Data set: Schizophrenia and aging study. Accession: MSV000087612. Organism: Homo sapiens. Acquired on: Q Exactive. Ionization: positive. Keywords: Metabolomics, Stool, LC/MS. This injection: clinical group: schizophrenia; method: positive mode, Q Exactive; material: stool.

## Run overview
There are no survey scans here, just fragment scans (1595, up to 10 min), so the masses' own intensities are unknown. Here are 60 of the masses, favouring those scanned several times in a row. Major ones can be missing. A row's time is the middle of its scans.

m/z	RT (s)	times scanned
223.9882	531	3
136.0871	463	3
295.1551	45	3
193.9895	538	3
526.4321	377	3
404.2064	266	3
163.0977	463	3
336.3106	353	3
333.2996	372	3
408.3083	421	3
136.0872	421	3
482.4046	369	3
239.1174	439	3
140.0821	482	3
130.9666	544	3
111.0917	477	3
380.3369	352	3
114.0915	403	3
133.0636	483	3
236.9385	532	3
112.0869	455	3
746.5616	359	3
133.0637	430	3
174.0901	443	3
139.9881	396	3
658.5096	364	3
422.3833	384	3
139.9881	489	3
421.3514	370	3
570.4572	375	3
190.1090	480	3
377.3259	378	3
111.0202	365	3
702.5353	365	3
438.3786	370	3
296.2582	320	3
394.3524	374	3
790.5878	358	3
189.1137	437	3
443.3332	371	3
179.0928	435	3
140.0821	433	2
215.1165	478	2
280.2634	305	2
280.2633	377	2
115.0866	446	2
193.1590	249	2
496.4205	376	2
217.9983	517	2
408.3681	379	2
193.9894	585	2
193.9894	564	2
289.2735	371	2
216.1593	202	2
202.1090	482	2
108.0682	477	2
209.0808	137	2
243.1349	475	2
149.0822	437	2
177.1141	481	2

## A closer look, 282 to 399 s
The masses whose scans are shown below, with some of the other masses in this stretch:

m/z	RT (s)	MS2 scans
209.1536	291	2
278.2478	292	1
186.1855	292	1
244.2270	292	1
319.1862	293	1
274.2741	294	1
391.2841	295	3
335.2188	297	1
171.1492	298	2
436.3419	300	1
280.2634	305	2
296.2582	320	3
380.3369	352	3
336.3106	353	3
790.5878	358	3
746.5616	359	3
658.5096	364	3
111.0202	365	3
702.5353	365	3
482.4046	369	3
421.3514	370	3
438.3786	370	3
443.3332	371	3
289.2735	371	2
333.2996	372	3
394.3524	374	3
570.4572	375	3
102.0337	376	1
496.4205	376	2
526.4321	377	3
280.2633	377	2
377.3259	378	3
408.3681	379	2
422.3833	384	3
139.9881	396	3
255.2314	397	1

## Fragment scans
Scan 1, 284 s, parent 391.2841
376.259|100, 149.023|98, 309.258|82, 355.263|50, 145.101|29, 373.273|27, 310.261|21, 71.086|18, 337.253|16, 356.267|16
[M+H]+ of C24H38O4; best candidate, uncertain: 12-Ketolithocholic acid, CC(CCC(=O)O)C1CCC2C3CCC4CC(O)CCC4(C)C3CC(=O)C12C. Estimated probability 0.68. Likely class: Steroids and steroid derivatives.
Ranked candidates for C24H38O4 [M+H]+:
  12-Ketolithocholic acid, CC(CCC(=O)O)C1CCC2C3CCC4CC(O)CCC4(C)C3CC(=O)C12C, p=0.68
  7beta-Hydroxy-12-oxo-5beta-cholan-24-oic Acid, CC(CCC(=O)O)C1CCC2C3C(O)CC4CCCCC4(C)C3CC(=O)C12C, p=0.05
  3beta-Hydroxy-11-oxo-5beta-cholan-24-oic Acid, CC(CCC(=O)O)C1CCC2C3CCC4CC(O)CCC4(C)C3C(=O)CC12C, p=0.04
  not listed, p=0.23

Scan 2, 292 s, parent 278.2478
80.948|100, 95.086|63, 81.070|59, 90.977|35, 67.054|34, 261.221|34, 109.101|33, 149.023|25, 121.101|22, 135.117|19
Ion formula probably C18H32NO+. Estimated probability 0.64.

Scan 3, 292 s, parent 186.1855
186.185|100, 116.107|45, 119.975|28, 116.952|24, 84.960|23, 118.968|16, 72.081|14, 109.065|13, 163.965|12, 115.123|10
C11H24NO+; most likely C11H23NO as [M+H]+. No structure assigned.

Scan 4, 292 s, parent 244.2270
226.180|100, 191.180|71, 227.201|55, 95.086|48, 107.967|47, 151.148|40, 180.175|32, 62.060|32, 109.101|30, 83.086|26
Ion formula C14H30NO2+; adduct and structure open. Estimated probability 0.97.

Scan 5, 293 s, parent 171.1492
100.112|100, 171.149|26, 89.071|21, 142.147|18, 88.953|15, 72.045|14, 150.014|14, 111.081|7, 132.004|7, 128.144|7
Fragment formulas: 100.112 C6H14N+, 89.071 C3H9N2O+. C9H19N2O+; most likely C9H18N2O as [M+H]+. No structure assigned. Estimated probability 0.85.

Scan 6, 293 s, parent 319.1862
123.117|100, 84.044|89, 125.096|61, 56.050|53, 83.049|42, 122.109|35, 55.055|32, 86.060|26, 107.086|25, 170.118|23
C14H27N2O6+; most likely C14H23NO6 as [M+NH4]+. No structure assigned. This ion alone may not settle the call. Estimated probability 0.89.

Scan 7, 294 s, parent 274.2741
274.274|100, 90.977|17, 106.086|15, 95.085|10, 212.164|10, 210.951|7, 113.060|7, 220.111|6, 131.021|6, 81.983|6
Ion formula C16H36NO2+; adduct and structure open. A better scan would help confirm this.

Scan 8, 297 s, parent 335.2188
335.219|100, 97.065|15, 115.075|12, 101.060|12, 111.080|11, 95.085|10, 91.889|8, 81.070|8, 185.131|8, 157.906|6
C18H32NaO4+; most likely C18H32O4 as [M+Na]+. No structure assigned. A better scan would help confirm this. Estimated probability 0.71.

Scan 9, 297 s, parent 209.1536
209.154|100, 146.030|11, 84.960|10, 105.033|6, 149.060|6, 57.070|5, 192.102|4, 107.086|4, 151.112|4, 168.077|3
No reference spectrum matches. No confident formula. Low-mass fragments fit 151.112 C10H15O+, 107.086 C8H11+, 57.070 C4H9+.

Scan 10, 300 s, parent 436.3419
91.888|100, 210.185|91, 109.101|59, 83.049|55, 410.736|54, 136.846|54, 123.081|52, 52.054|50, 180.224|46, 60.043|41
Peaks explained: 210.185 C13H24NO+, 109.101 C8H13+. C26H46NO4+; most likely C26H45NO4 as [M+H]+. No structure assigned. Much of the strong signal is not assigned to this ion.

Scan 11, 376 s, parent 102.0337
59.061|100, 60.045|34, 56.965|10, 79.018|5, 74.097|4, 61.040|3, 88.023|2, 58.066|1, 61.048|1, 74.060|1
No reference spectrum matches. No confident formula.

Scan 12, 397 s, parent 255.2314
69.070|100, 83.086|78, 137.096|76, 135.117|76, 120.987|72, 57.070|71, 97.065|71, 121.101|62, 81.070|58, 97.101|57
Assigned ions: 83.086 C6H11+, 69.070 C5H9+. C16H31O2+; most likely C16H30O2 as [M+H]+. No structure assigned. Estimated probability 0.82.

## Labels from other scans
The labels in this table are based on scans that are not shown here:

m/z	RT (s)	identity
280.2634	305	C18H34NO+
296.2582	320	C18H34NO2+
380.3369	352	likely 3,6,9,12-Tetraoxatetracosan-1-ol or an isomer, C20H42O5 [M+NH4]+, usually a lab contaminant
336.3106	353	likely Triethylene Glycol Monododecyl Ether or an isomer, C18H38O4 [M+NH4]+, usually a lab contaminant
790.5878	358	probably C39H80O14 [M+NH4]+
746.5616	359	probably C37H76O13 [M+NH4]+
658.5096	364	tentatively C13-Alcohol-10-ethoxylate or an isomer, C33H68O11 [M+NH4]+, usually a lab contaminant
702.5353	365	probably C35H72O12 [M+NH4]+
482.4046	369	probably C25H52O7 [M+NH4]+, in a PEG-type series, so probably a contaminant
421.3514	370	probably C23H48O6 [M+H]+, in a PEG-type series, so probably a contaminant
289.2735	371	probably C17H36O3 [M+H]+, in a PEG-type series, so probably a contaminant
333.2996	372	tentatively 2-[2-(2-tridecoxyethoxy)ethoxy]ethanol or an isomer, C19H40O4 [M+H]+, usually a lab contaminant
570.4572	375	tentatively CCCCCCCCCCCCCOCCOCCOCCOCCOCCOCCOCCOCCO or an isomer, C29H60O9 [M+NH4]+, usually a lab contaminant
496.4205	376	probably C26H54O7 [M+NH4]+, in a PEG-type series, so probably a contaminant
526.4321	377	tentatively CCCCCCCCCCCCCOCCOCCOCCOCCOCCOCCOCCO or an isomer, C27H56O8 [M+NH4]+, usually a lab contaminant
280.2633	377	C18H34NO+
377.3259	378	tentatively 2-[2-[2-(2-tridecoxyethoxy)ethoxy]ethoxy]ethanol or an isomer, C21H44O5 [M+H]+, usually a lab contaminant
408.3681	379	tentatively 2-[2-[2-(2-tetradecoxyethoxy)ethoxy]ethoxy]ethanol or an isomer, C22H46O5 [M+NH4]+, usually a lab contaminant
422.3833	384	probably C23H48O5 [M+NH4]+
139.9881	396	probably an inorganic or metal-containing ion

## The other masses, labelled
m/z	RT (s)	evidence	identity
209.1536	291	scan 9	not assigned
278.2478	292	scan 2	tentatively C18H32NO+
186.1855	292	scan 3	probably C11H23NO [M+H]+
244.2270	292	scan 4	C14H30NO2+
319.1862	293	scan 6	probably C14H23NO6 [M+NH4]+
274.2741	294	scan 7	probably C16H36NO2+
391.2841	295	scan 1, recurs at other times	tentatively 12-Ketolithocholic acid, C24H38O4 [M+H]+ (perhaps background, or a peak's tail)
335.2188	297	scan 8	probably C18H32O4 [M+Na]+
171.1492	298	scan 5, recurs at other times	probably C9H18N2O [M+H]+ (perhaps background, or a peak's tail)
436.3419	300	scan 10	probably C26H45NO4 [M+H]+ (the spectrum may be mixed)
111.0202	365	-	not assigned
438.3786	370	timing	probably [M+NH4]+ of the molecule that gives 421.3514 (C23H48O6), in a PEG-type series, so probably a contaminant
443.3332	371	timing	probably [M+Na]+ of the molecule that gives 421.3514 (C23H48O6), in a PEG-type series, so probably a contaminant
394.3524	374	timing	probably [M+NH4]+ of the molecule that gives 377.3259 (C21H44O5), usually a lab contaminant
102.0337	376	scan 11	not assigned
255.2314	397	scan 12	probably C16H30O2 [M+H]+

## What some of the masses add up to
- At 370 s, 3 masses probably come from one molecule, C23H48O6, in a PEG-type series, so probably a contaminant: 421.3514 [M+H]+, 443.3332 [M+Na]+ and 438.3786 [M+NH4]+.
- At 378 s, 2 masses probably come from one molecule, tentatively 2-[2-[2-(2-tridecoxyethoxy)ethoxy]ethoxy]ethanol or an isomer (C21H44O5), usually a lab contaminant: 377.3259 [M+H]+ and 394.3524 [M+NH4]+.